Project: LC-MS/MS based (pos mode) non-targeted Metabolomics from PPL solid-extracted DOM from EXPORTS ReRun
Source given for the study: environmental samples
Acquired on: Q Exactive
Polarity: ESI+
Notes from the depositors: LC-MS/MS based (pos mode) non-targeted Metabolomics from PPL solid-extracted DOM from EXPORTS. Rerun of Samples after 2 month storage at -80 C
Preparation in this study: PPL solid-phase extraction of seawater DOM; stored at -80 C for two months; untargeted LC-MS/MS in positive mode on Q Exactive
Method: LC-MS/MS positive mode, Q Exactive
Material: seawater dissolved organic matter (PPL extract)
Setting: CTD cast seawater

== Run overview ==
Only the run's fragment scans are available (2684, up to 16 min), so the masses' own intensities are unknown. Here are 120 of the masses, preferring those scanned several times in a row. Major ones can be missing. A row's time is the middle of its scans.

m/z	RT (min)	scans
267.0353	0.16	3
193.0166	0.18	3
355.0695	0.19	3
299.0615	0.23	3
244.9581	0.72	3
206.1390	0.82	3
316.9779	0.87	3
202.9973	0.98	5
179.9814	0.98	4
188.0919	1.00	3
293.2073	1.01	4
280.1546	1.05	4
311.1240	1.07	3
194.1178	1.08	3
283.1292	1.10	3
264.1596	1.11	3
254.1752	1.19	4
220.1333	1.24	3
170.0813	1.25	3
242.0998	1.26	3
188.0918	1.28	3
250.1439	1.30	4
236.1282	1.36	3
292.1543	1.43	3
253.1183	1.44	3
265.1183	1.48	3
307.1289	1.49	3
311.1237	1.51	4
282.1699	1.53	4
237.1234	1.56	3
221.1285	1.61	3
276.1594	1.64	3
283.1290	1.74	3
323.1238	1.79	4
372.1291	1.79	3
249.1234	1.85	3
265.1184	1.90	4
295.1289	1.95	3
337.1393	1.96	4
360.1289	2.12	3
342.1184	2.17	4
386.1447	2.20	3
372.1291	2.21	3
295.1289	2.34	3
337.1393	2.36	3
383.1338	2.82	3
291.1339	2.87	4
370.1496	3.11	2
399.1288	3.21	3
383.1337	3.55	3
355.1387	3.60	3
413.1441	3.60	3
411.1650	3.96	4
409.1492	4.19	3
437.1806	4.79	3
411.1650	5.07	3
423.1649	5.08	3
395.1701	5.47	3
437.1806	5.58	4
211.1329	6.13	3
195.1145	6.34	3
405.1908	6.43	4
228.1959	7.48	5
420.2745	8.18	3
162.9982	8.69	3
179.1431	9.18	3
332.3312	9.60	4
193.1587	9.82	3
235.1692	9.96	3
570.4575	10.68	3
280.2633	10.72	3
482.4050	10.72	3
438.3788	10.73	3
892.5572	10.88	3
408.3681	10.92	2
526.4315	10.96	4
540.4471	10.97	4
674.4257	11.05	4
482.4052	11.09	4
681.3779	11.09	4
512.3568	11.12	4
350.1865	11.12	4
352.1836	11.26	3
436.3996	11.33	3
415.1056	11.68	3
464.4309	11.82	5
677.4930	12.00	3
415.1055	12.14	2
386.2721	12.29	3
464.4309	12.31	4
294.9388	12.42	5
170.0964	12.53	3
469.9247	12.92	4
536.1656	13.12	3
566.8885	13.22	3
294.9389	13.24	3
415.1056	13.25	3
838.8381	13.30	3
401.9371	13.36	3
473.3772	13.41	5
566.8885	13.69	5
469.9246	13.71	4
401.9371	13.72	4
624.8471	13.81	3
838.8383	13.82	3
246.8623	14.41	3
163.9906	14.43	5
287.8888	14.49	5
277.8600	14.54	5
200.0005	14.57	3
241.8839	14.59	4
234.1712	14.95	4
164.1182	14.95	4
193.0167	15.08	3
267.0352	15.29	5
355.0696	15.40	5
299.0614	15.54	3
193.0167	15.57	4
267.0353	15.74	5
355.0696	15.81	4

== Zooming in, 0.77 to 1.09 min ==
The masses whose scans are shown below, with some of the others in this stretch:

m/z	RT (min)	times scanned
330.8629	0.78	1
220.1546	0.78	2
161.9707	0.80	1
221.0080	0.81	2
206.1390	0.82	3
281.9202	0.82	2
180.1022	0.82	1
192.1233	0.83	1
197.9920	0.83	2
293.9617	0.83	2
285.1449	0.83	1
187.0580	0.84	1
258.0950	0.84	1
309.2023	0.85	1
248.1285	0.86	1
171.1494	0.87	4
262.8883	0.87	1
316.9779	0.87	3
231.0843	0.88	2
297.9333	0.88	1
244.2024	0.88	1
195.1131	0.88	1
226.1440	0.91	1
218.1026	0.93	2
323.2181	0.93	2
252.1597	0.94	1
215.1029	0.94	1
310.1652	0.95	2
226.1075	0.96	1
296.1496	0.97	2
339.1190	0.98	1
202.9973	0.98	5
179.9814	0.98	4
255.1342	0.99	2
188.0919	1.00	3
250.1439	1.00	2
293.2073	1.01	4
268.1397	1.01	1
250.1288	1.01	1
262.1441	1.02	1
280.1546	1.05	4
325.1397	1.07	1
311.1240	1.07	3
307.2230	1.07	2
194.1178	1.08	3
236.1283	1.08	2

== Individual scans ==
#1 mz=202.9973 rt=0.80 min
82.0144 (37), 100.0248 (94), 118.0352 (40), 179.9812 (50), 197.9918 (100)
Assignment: Probably not a sample metabolite as such: magnesium adduct ion, MgC4H7N2O4S+. Estimated probability 0.50.

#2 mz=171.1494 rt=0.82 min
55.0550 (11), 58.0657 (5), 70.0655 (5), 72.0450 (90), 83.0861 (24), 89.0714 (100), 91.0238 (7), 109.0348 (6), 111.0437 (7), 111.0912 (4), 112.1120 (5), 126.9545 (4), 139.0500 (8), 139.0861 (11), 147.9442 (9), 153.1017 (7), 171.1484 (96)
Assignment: Likely formula C9H18N2O ([M+H]+, ion C9H19N2O+). Estimated probability 0.87.
Peak assignments:
55.0550 C4H7+
58.0657 C3H8N+
70.0655 C4H8N+
72.0450 C3H6NO+ loss of C6H13N
83.0861 C6H11+ loss of C3H8N2O
89.0714 C3H9N2O+ loss of C6H10
111.0912 C6H11N2+ loss of C3H8O
112.1120 C7H14N+ loss of C2H5NO
171.1484 C9H19N2O+ (precursor)
Chance of each structure for C9H18N2O [M+H]+:
3-Cyclohexyl-1,1-dimethylurea, CN(C)C(=O)NC1CCCCC1, p=0.13
other, p=0.87

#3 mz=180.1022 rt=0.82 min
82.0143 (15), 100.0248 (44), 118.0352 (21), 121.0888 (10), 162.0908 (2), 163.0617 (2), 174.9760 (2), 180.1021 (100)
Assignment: Best ion formula, uncertain: C10H14NO2+. May be an in-source fragment.

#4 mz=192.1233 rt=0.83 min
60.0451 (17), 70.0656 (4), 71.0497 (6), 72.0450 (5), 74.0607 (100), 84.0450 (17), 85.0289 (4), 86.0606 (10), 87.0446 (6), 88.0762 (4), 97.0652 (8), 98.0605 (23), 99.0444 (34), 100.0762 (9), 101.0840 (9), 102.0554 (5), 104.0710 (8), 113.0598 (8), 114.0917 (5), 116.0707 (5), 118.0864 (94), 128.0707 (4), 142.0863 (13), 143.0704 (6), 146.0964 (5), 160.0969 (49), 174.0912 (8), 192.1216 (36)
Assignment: The ion is C8H18NO4+. Estimated probability 1.00.
Peak assignments:
60.0451 C2H6NO+
70.0656 C4H8N+
71.0497 C4H7O+
72.0450 C3H6NO+
74.0607 C3H8NO+
84.0450 C4H6NO+
85.0289 C4H5O2+
86.0606 C4H8NO+
87.0446 C4H7O2+
88.0762 C4H10NO+
97.0652 C6H9O+
98.0605 C5H8NO+
99.0444 C5H7O2+
100.0762 C5H10NO+ loss of C3H8O3
102.0554 C4H8NO2+ loss of C4H10O2
104.0710 C4H10NO2+ loss of C4H8O2
113.0598 C6H9O2+
114.0917 C6H12NO+ loss of C2H6O3
116.0707 C5H10NO2+ loss of C3H8O2
118.0864 C5H12NO2+ loss of C3H6O2
128.0707 C6H10NO2+
142.0863 C7H12NO2+
143.0704 C7H11O3+
160.0969 C7H14NO3+ loss of CH4O
192.1216 C8H18NO4+ (precursor)

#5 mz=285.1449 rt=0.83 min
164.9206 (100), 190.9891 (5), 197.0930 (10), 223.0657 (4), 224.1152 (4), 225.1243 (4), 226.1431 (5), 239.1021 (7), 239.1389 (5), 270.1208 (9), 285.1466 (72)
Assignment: Best ion formula, uncertain: C13H21N2O5+.

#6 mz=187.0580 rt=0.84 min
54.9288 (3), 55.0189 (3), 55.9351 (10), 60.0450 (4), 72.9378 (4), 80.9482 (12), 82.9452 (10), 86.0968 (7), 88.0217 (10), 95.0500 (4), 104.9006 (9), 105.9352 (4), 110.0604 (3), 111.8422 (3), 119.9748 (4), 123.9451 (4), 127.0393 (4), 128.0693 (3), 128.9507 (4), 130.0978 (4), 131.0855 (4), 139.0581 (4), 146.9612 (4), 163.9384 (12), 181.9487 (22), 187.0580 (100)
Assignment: Low-mass fragments fit 110.0604 C6H8NO+.

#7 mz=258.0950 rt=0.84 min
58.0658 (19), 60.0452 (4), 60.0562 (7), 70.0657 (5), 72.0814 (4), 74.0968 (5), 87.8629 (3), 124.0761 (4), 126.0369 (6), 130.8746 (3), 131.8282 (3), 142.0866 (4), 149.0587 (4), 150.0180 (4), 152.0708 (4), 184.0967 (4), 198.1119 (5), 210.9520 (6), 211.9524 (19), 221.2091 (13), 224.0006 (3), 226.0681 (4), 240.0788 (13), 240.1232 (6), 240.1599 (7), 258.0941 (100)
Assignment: The ion is C9H17NNaO6+. Another ion of the same compound would help confirm this.

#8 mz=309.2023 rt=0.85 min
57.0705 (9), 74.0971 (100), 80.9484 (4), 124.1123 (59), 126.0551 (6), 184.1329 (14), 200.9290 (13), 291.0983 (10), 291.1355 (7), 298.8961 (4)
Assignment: Low-mass fragments fit 74.0971 C4H12N+, 57.0705 C4H9+. Candidate ion formulas, none certain: C13H29N2O6+ 0.31.

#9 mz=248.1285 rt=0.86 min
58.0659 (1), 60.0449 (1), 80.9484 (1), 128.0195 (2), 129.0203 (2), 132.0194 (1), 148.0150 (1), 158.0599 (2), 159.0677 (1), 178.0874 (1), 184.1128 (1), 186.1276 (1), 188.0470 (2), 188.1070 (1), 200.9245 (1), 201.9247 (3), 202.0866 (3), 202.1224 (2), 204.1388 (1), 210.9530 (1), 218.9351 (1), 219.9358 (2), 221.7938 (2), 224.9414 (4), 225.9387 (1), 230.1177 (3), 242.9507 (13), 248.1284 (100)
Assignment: Precursor loses H2O to 230.1177, C2H6O to 202.0866, C2H4O2 to 188.1070. Low-mass fragments fit 60.0449 C2H6NO+.

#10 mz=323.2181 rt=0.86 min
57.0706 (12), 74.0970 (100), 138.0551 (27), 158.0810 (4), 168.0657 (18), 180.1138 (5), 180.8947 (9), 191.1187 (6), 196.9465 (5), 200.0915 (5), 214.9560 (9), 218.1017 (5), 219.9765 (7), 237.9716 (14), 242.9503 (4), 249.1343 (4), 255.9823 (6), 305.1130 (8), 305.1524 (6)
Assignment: Low-mass fragments fit 74.0970 C4H12N+. Candidate ion formulas, none certain: C14H31N2O6+ 0.16.

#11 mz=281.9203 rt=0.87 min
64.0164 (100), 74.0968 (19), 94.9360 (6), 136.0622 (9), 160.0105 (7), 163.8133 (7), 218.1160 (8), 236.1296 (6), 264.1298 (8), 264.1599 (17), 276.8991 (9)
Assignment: Low-mass fragments fit 74.0968 C4H12N+.

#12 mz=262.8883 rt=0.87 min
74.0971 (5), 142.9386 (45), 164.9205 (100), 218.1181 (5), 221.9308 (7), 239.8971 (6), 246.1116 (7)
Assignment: Reads as inorganic or metal-containing ion. Estimated probability 0.80.

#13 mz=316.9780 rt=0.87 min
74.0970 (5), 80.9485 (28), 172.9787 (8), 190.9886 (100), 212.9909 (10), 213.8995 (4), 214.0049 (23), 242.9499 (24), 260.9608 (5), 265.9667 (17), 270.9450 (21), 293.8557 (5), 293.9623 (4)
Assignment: Reads as inorganic or metal-containing ion. Estimated probability 0.80.

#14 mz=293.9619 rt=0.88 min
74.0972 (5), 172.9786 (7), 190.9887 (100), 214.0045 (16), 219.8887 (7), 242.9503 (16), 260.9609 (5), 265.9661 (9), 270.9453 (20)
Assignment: Reads as inorganic or metal-containing ion. Estimated probability 0.80.

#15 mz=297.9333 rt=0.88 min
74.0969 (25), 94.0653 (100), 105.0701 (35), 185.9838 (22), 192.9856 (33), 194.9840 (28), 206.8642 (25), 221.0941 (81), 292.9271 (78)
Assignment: Reads as inorganic or metal-containing ion. A better scan would help confirm this. Estimated probability 0.78.

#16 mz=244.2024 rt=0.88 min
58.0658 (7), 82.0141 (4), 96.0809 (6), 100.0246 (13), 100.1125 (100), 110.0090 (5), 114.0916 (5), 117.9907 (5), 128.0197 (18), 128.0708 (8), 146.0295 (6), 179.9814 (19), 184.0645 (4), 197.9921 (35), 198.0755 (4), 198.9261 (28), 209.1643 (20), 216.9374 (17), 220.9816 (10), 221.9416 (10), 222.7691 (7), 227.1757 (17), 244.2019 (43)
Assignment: Best ion formula, uncertain: C12H26N3O2+. Another ion of the same compound would help confirm this.

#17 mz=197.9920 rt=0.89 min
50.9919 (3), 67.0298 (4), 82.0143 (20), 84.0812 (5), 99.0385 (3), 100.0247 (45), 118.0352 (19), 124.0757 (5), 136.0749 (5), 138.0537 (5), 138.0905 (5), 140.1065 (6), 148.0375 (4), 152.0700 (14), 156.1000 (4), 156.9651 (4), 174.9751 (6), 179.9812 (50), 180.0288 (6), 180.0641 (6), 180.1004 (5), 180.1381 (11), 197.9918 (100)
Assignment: Precursor loses H2O to 179.9812, SO3 to 118.0352.

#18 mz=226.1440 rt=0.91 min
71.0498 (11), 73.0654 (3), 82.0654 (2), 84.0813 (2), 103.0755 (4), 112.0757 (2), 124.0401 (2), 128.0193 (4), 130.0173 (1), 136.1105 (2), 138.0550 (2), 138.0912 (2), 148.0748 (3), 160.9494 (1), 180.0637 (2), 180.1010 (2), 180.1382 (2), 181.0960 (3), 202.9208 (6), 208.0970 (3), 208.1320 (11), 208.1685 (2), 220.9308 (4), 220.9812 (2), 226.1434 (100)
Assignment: Likely formula C12H19NO3 ([M+H]+, ion C12H20NO3+).

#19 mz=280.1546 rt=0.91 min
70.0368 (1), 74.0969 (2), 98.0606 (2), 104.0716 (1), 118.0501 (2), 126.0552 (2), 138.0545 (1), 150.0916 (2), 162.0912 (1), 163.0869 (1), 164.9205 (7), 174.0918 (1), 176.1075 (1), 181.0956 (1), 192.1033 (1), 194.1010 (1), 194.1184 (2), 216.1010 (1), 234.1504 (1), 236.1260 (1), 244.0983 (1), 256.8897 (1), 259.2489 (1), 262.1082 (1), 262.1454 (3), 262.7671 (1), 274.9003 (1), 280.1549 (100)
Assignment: Best ion formula, uncertain: C15H22NO4+. Estimated probability 0.81.
Peak assignments:
74.0969 C4H12N+
98.0606 C5H8NO+
104.0716 C4H10NO2+
118.0501 C4H8NO3+
126.0552 C6H8NO2+
138.0545 C7H8NO2+
150.0916 C9H12NO+
162.0912 C10H12NO+
174.0918 C11H12NO+
176.1075 C11H14NO+
192.1033 C11H14NO2+ loss of C4H8O2
194.1184 C11H16NO2+ loss of C4H6O2
234.1504 C14H20NO2+ loss of CH2O2
262.1454 C15H20NO3+ loss of H2O
280.1549 C15H22NO4+ (precursor)

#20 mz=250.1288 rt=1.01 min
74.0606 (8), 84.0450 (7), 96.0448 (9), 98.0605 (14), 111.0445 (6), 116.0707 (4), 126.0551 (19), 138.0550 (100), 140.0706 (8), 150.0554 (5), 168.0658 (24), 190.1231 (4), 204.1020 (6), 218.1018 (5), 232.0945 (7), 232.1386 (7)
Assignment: Likely formula C10H19NO6 ([M+H]+, ion C10H20NO6+). Estimated probability 0.94.
Peak assignments:
74.0606 C3H8NO+
84.0450 C4H6NO+
96.0448 C5H6NO+
98.0605 C5H8NO+
111.0445 C6H7O2+
116.0707 C5H10NO2+
126.0551 C6H8NO2+
138.0550 C7H8NO2+
140.0706 C7H10NO2+
150.0554 C8H8NO2+
168.0658 C8H10NO3+

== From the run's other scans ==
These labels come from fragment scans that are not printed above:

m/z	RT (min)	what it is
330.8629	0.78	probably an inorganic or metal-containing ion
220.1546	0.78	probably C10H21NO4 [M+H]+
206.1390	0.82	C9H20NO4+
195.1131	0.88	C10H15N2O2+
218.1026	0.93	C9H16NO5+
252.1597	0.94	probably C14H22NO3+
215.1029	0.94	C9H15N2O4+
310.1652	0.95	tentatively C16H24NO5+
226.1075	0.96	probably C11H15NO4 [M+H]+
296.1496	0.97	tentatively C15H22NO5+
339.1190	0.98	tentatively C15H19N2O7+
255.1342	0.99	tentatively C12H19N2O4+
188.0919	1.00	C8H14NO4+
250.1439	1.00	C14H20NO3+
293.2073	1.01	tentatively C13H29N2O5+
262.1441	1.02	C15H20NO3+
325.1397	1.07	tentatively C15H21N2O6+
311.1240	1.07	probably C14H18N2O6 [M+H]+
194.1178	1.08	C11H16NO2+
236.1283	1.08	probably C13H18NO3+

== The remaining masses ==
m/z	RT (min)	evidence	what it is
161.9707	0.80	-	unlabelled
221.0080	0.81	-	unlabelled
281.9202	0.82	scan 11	unlabelled
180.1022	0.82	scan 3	tentatively C10H14NO2+
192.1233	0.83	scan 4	C8H18NO4+
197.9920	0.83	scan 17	unlabelled
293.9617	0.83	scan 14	probably an inorganic or metal-containing ion
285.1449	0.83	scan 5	tentatively C13H21N2O5+
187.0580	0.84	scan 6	unlabelled
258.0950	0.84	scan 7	probably C9H17NNaO6+
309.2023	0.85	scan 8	unlabelled
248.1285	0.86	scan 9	unlabelled
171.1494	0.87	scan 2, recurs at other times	probably C9H18N2O [M+H]+ (perhaps background, or a peak's tail)
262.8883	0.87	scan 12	probably an inorganic or metal-containing ion
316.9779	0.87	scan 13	probably an inorganic or metal-containing ion
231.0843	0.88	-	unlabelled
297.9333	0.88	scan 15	probably an inorganic or metal-containing ion
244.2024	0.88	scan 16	tentatively C12H26N3O2+
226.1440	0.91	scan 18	probably C12H19NO3 [M+H]+
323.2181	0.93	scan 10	unlabelled
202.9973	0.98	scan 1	probably a magnesium adduct ion
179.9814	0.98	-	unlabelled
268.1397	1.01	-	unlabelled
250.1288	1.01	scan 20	probably C10H19NO6 [M+H]+
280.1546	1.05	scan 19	tentatively C15H22NO4+
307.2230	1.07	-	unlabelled